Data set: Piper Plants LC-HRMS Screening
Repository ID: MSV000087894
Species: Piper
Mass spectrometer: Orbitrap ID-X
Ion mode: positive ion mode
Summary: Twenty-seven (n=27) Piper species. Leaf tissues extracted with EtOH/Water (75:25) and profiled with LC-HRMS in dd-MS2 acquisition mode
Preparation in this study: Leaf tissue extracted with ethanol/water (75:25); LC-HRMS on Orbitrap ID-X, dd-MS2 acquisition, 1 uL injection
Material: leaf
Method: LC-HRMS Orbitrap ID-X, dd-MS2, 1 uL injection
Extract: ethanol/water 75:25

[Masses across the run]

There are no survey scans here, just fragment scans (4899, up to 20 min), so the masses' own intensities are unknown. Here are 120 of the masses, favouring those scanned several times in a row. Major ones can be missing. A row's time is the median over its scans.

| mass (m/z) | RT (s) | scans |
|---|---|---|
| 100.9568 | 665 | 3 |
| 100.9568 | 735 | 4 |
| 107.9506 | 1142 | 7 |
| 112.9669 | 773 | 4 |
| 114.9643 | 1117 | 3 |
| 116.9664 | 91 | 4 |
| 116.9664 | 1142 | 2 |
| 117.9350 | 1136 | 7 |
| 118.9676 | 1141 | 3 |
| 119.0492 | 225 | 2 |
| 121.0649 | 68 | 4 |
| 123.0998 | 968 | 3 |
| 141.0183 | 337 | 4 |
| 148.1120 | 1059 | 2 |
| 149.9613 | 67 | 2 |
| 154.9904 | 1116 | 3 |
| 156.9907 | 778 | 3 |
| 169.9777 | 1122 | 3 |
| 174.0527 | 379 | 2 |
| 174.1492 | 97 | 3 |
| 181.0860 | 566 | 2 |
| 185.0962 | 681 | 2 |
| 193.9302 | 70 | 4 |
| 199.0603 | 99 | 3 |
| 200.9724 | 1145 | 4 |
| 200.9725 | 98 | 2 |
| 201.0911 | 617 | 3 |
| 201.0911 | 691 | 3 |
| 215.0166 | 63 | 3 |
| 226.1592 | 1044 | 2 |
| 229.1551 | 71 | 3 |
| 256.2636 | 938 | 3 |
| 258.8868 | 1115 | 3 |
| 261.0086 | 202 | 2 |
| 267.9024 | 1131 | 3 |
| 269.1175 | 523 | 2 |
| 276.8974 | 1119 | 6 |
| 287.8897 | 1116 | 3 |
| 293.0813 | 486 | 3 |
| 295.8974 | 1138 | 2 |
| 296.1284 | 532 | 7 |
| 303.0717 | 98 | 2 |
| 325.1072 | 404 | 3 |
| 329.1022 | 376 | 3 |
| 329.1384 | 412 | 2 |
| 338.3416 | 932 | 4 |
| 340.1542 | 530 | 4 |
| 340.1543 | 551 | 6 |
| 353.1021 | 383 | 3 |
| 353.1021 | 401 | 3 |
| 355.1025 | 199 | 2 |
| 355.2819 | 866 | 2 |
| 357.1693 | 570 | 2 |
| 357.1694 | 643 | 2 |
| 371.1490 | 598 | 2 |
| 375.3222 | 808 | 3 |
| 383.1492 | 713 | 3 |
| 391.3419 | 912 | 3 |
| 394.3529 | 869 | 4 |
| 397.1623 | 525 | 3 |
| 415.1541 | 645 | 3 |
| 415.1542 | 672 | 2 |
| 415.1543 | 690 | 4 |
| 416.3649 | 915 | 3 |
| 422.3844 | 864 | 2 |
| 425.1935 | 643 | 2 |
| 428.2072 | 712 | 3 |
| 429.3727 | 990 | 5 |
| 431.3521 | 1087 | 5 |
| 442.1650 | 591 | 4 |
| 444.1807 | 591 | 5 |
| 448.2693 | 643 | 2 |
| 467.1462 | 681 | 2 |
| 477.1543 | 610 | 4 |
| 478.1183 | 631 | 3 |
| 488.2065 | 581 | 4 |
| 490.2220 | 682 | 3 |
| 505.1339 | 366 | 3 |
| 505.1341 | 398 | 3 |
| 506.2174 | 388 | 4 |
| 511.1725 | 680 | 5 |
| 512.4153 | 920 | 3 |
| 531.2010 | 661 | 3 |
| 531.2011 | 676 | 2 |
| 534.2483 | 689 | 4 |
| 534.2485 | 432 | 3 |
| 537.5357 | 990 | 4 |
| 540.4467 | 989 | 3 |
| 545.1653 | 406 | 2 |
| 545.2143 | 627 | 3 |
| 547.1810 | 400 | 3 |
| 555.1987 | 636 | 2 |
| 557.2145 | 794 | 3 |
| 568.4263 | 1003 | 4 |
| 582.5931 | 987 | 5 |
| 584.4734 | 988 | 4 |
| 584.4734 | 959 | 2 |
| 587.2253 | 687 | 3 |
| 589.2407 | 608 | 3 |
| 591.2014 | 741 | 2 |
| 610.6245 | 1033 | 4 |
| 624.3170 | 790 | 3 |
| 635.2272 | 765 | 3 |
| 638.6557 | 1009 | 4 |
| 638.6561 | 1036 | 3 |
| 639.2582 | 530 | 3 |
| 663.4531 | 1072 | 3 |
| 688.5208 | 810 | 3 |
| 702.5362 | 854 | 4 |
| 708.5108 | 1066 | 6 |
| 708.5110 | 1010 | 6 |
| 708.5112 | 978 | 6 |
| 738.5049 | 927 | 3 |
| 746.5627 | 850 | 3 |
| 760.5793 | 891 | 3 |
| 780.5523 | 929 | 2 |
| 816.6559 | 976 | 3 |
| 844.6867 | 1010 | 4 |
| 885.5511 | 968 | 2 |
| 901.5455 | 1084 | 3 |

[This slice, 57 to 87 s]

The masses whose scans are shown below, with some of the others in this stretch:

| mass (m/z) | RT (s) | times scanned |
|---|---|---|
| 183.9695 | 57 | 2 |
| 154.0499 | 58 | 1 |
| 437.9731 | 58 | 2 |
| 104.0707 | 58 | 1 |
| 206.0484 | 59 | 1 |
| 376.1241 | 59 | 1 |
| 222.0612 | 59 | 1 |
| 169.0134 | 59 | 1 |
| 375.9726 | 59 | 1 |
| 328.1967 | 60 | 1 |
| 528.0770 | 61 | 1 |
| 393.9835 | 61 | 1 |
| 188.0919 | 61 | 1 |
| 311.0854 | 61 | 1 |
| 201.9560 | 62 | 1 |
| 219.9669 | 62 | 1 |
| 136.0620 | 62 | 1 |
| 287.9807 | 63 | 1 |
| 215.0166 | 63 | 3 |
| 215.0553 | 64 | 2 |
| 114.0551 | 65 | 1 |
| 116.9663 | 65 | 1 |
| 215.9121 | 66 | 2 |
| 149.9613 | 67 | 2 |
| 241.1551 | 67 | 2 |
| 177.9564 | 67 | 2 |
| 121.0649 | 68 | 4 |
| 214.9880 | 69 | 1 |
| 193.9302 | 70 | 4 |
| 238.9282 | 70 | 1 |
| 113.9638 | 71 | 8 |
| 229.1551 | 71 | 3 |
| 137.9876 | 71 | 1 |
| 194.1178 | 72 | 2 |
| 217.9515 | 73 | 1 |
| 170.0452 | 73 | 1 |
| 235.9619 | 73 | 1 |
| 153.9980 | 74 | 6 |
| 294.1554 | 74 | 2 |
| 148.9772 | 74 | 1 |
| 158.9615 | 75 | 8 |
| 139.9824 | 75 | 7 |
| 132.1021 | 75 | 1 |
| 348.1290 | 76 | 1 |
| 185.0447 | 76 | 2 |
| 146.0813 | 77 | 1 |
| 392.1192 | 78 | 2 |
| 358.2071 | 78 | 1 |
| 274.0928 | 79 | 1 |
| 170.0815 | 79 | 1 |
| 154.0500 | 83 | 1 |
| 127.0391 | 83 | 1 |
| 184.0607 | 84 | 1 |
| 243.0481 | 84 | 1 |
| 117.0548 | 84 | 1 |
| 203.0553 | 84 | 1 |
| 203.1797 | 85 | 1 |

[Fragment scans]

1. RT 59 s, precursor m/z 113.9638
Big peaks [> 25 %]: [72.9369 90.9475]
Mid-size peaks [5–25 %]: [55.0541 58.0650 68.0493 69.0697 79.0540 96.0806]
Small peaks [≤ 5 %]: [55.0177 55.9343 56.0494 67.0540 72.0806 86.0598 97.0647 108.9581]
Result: Probably not a sample metabolite as such: iron adduct ion, FeC2H4NO+.

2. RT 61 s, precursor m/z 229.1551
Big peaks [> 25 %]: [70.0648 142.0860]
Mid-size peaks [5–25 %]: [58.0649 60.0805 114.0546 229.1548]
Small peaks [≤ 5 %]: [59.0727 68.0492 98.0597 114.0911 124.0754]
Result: Ion formula C11H21N2O3+; adduct and structure open.
Assigned peaks: 58.0649 C3H8N+ (C8H13NO3 lost) | 60.0805 C3H10N+ (C8H11NO3 lost) | 70.0648 C4H8N+ (C7H13NO3 lost) | 114.0546 C5H8NO2+ (C6H13NO lost) | 124.0754 C7H10NO+ (C4H11NO2 lost) | 142.0860 C7H12NO2+ (C4H9NO lost) | 229.1548 C11H21N2O3+ precursor

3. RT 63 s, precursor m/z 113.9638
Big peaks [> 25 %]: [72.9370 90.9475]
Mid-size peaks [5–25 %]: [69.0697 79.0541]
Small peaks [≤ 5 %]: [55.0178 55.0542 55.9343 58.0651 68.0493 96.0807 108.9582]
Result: Probably not a sample metabolite as such: iron adduct ion, FeC2H4NO+.

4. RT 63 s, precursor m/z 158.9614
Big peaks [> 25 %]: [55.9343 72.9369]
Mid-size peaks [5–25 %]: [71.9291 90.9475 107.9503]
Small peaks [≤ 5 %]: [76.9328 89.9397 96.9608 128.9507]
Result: Reads as salt cluster ion.

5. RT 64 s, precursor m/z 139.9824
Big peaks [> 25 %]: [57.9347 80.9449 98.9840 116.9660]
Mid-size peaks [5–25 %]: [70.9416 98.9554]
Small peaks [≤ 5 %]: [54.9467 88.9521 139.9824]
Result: Reads as inorganic or metal-containing ion.

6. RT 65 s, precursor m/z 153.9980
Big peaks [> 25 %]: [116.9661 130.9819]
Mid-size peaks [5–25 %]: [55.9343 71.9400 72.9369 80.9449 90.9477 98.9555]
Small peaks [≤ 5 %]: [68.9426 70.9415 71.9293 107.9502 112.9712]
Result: Reads as inorganic or metal-containing ion.

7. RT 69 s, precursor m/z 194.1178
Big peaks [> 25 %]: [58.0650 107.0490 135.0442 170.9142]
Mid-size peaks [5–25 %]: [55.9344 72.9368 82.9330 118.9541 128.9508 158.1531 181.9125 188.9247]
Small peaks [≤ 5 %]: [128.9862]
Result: Tentatively (4-carboxyphenyl)methyl-trimethylazanium, C[N+](C)(C)Cc1ccc(C(=O)O)cc1 (C11H16NO2, [M]+).
Assigned peaks: 58.0650 C3H8N+ (C8H8O2 lost) | 107.0490 C7H7O+ (C4H9NO lost) | 135.0442 C8H7O2+ (C3H9N lost)
Candidates for C11H16NO2 [M]+, with the chance of each: (4-carboxyphenyl)methyl-trimethylazanium, C[N+](C)(C)Cc1ccc(C(=O)O)cc1, p=0.64 | (3-carboxyphenyl)methyl-trimethylazanium, C[N+](C)(C)Cc1cccc(C(=O)O)c1, p=0.03 | none of these, p=0.33

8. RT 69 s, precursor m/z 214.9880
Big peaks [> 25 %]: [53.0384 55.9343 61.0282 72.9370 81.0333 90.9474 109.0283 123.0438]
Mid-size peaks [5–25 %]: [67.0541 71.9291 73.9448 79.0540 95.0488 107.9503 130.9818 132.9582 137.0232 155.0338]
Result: No annotation.

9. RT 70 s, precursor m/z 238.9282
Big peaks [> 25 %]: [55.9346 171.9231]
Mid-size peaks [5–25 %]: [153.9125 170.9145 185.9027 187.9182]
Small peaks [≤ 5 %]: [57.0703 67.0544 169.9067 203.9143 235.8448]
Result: Reads as inorganic or metal-containing ion.

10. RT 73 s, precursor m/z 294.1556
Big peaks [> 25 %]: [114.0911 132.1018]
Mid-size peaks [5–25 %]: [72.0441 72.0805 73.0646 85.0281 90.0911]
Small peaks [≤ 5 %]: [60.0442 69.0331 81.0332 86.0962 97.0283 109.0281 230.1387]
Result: Ion C12H24NO7+, likely [M+H]+ of C12H23NO7; structure open.
Assigned peaks: 60.0442 C2H6NO+ | 72.0441 C3H6NO+ | 72.0805 C4H10N+ | 73.0646 C4H9O+ | 85.0281 C4H5O2+ | 90.0911 C4H12NO+ | 97.0283 C5H5O2+ | 114.0911 C6H12NO+ (C6H12O6 lost) | 132.1018 C6H14NO2+ (C6H10O5 lost)
Candidates for C12H23NO7 [M+H]+, with the chance of each: CC(=O)NCCCCOC1OC(CO)C(O)C(O)C1O (in silico), p=0.16 | none of these, p=0.84

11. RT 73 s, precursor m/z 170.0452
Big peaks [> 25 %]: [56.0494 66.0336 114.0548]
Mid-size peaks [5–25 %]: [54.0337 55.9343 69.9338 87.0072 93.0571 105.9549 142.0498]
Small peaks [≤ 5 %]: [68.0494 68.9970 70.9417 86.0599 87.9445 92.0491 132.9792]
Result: Ion formula C7H8NO4+; adduct and structure open.
Assigned peaks: 54.0337 C3H4N+ (C4H4O4 lost) | 56.0494 C3H6N+ (C4H2O4 lost) | 66.0336 C4H4N+ (C3H4O4 lost) | 68.0494 C4H6N+ (C3H2O4 lost) | 87.0072 C3H3O3+ (C4H5NO lost) | 92.0491 C6H6N+ (CH2O4 lost) | 114.0548 C5H8NO2+ (C2O2 lost) | 142.0498 C6H8NO3+ (CO lost)

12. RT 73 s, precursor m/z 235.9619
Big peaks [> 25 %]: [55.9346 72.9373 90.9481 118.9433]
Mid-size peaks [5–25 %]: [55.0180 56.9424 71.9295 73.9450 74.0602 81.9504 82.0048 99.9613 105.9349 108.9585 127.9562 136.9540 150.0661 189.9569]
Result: Reads as inorganic or metal-containing ion.

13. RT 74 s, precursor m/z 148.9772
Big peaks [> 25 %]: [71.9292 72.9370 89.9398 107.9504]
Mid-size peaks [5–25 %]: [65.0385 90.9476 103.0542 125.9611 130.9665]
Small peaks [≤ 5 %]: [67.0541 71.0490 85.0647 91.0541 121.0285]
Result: Reads as inorganic or metal-containing ion.

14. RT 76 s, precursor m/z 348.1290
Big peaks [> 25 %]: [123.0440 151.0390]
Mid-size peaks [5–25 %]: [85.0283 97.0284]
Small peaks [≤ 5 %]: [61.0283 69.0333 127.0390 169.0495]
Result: Ion formula C14H22NO9+; adduct and structure open.
Assigned peaks: 69.0333 C4H5O+ | 85.0283 C4H5O2+ | 97.0284 C5H5O2+ | 123.0440 C7H7O2+ | 151.0390 C8H7O3+ (C6H15NO6 lost)

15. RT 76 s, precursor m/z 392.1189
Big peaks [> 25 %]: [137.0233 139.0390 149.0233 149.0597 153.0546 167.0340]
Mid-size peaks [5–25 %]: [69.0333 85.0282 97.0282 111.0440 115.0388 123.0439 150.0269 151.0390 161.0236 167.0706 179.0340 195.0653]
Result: Tentative composition C15H22NO11+.
Assigned peaks: 69.0333 C4H5O+ | 85.0282 C4H5O2+ | 97.0282 C5H5O2+ | 111.0440 C6H7O2+ | 115.0388 C5H7O3+ | 123.0439 C7H7O2+ | 137.0233 C7H5O3+ | 139.0390 C7H7O3+ | 149.0233 C8H5O3+ | 149.0597 C9H9O2+ | 151.0390 C8H7O3+ | 153.0546 C8H9O3+ | 161.0236 C9H5O3+ | 167.0340 C8H7O4+ | 167.0706 C9H11O3+ | 179.0340 C9H7O4+ | 195.0653 C10H11O4+ (C5H11NO7 lost)

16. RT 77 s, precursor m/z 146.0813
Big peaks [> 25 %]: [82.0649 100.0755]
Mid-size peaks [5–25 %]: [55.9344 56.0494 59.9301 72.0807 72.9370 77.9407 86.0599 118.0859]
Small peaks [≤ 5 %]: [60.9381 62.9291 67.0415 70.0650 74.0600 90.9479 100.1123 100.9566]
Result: Ion formula C6H12NO3+; adduct and structure open.
Assigned peaks: 56.0494 C3H6N+ (C3H6O3 lost) | 72.0807 C4H10N+ (C2H2O3 lost) | 74.0600 C3H8NO+ (C3H4O2 lost) | 82.0649 C5H8N+ (CH2O2 + H2O lost) | 86.0599 C4H8NO+ (C2H4O2 lost) | 100.0755 C5H10NO+ (CH2O2 lost) | 118.0859 C5H12NO2+ (CO lost)

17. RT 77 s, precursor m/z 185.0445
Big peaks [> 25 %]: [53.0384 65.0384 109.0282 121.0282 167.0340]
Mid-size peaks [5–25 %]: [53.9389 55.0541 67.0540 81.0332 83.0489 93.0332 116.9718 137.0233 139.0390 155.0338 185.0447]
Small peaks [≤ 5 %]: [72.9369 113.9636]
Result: Ion C8H9O5+, likely [M+H]+ of C8H8O5; structure open.
Assigned peaks: 53.0384 C4H5+ (C4H4O5 lost) | 55.0541 C4H7+ (C4H2O5 lost) | 65.0384 C5H5+ (C3H4O5 lost) | 67.0540 C5H7+ (C3H2O5 lost) | 81.0332 C5H5O+ (C3H4O4 lost) | 83.0489 C5H7O+ (C3H2O4 lost) | 93.0332 C6H5O+ (C2H4O4 lost) | 109.0282 C6H5O2+ (C2H4O3 lost) | 121.0282 C7H5O2+ (CH2O2 + H2O lost) | 137.0233 C7H5O3+ (CH4O2 lost) | 139.0390 C7H7O3+ (CH2O2 lost) | 155.0338 C7H7O4+ (CH2O lost) | 167.0340 C8H7O4+ (H2O lost) | 185.0447 C8H9O5+ precursor

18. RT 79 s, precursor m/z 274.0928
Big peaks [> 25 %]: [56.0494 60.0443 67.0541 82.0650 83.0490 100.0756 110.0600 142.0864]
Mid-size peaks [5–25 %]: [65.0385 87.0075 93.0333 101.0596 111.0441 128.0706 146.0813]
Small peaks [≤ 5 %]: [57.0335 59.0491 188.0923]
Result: Tentative composition C11H16NO7+.
Assigned peaks: 56.0494 C3H6N+ | 60.0443 C2H6NO+ | 65.0385 C5H5+ | 67.0541 C5H7+ | 82.0650 C5H8N+ (C6H8O7 lost) | 83.0490 C5H7O+ (C6H9NO6 lost) | 87.0075 C3H3O3+ (C8H13NO4 lost) | 93.0333 C6H5O+ (C5H11NO6 lost) | 100.0756 C5H10NO+ (C6H6O6 lost) | 101.0596 C5H9O2+ (C6H7NO5 lost) | 110.0600 C6H8NO+ (C5H8O6 lost) | 111.0441 C6H7O2+ (C5H9NO5 lost) | 128.0706 C6H10NO2+ (C5H6O5 lost) | 142.0864 C7H12NO2+ (C4H4O5 lost) | 146.0813 C6H12NO3+ (C5H4O4 lost)

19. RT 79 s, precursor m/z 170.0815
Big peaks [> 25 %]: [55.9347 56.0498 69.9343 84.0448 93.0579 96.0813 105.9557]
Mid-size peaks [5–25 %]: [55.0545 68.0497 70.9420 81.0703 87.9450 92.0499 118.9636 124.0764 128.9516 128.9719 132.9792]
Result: Ion formula C8H12NO3+; adduct and structure open.
Assigned peaks: 55.0545 C4H7+ (C4H5NO3 lost) | 56.0498 C3H6N+ (C5H6O3 lost) | 68.0497 C4H6N+ (C4H6O3 lost) | 81.0703 C6H9+ (C2H3NO3 lost) | 84.0448 C4H6NO+ (C4H6O2 lost) | 92.0499 C6H6N+ (C2H6O3 lost) | 93.0579 C6H7N+• | 96.0813 C6H10N+ (C2H2O3 lost) | 124.0764 C7H10NO+ (CH2O2 lost)
Candidates for C8H11NO3 [M+H]+, with the chance of each: prop-2-enyl (2S)-5-oxopyrrolidine-2-carboxylate, C=CCOC(=O)C1CCC(=O)N1, p=0.10 | 1-cyclopropyl-5-oxopyrrolidine-2-carboxylic acid, O=C(O)C1CCC(=O)N1C1CC1, p=0.08 | none of these, p=0.82

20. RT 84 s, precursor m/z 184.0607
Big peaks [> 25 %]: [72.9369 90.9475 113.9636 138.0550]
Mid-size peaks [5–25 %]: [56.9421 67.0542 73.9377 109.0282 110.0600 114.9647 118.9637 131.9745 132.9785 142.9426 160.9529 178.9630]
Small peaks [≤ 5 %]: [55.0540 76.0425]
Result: Ion formula C8H10NO4+; adduct and structure open. Much of the strong signal is not assigned to this ion.

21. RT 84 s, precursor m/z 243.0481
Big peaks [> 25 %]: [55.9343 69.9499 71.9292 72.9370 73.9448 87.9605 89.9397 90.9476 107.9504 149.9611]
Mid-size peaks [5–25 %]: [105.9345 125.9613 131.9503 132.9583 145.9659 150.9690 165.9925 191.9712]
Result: Reads as inorganic or metal-containing ion.

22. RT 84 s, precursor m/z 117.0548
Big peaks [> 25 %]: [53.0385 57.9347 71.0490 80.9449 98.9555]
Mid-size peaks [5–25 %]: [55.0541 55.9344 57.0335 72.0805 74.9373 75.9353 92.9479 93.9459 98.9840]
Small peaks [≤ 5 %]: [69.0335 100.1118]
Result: Ion C5H9O3+, likely [M+H]+ of C5H8O3; structure open. Much of the strong signal is not assigned to this ion.

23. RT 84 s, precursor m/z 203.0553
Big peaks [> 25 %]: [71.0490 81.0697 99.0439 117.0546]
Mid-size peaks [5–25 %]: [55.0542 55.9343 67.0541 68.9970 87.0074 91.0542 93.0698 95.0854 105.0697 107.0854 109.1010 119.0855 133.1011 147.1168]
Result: Ion C8H11O6+, likely [M+H]+ of C8H10O6; structure open.
Assigned peaks: 55.0542 C4H7+ (C4H4O6 lost) | 67.0541 C5H7+ (C3H4O6 lost) | 68.9970 C3HO2+ (C5H10O4 lost) | 71.0490 C4H7O+ (C4H4O5 lost) | 81.0697 C6H9+ (C2H2O6 lost) | 87.0074 C3H3O3+ (C5H8O3 lost) | 91.0542 C7H7+ (CH4O6 lost) | 99.0439 C5H7O2+ (C3H4O4 lost) | 117.0546 C5H9O3+ (C3H2O3 lost)

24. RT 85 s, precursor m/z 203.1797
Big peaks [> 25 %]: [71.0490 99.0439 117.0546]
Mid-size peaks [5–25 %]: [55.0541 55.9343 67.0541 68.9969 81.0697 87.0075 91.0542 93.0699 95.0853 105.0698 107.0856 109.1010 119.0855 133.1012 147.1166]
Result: Tentative composition C15H23+. Much of the strong signal is not assigned to this ion.

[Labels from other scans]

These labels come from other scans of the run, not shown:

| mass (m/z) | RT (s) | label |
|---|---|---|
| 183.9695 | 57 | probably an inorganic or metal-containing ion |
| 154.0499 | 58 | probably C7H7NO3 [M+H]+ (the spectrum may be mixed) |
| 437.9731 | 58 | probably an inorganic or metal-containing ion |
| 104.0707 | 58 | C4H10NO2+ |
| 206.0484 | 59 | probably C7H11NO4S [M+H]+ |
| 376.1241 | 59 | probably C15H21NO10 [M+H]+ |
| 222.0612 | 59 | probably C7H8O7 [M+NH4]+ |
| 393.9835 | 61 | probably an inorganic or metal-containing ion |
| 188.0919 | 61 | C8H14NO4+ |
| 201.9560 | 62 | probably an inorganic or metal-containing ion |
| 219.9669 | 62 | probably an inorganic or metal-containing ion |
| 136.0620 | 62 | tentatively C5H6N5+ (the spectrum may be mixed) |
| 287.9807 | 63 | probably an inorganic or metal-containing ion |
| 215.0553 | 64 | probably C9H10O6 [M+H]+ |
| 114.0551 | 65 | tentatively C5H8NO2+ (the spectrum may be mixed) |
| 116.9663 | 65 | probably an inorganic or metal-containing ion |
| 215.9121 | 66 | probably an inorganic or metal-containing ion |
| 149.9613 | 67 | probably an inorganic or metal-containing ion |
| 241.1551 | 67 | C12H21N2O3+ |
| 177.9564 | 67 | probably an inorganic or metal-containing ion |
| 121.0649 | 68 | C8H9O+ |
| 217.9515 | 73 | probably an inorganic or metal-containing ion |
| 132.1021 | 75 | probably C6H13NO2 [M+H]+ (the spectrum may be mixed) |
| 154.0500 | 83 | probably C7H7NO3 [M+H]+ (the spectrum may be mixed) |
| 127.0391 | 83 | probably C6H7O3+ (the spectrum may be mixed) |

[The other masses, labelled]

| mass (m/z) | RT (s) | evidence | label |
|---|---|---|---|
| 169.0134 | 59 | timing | probably [M+H-2H2O]+ of the molecule that gives 222.0612 (C7H8O7) |
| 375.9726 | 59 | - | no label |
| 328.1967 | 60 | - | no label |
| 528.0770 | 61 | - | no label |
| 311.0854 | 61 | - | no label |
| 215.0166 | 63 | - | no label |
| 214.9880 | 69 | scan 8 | no label |
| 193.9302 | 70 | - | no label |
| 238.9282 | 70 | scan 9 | probably an inorganic or metal-containing ion |
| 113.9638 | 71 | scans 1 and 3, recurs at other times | probably an iron adduct ion (perhaps background, or a peak's tail) |
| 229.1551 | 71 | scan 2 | C11H21N2O3+ |
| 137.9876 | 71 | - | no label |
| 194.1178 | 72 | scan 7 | tentatively (4-carboxyphenyl)methyl-trimethylazanium, C11H16NO2 [M]+, usually a lab contaminant |
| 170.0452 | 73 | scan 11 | C7H8NO4+ |
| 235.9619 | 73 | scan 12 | probably an inorganic or metal-containing ion |
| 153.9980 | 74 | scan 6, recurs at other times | probably an inorganic or metal-containing ion (perhaps background, or a peak's tail) |
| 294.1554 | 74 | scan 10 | probably C12H23NO7 [M+H]+ |
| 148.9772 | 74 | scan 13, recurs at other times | probably an inorganic or metal-containing ion (perhaps background, or a peak's tail) |
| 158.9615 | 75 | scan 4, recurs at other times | probably a salt cluster ion (perhaps background, or a peak's tail) |
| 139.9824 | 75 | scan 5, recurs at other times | probably an inorganic or metal-containing ion (perhaps background, or a peak's tail) |
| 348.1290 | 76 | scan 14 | C14H22NO9+ |
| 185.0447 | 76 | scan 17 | probably C8H8O5 [M+H]+ |
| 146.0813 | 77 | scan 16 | C6H12NO3+ |
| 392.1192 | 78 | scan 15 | tentatively C15H22NO11+ |
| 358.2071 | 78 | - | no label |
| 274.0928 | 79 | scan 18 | tentatively C11H16NO7+ |
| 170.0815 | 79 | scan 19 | C8H12NO3+ |
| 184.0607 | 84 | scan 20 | probably C8H10NO4+ (the spectrum may be mixed) |
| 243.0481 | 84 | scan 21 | probably an inorganic or metal-containing ion |
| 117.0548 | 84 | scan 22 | probably C5H8O3 [M+H]+ (the spectrum may be mixed) |
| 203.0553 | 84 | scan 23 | probably C8H10O6 [M+H]+ |
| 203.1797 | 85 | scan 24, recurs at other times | tentatively C15H23+ (the spectrum may be mixed) (perhaps background, or a peak's tail) |

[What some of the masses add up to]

- At 59 s, 2 masses probably come from one molecule, C7H8O7: 222.0612 [M+NH4]+ and 169.0134 [M+H-2H2O]+.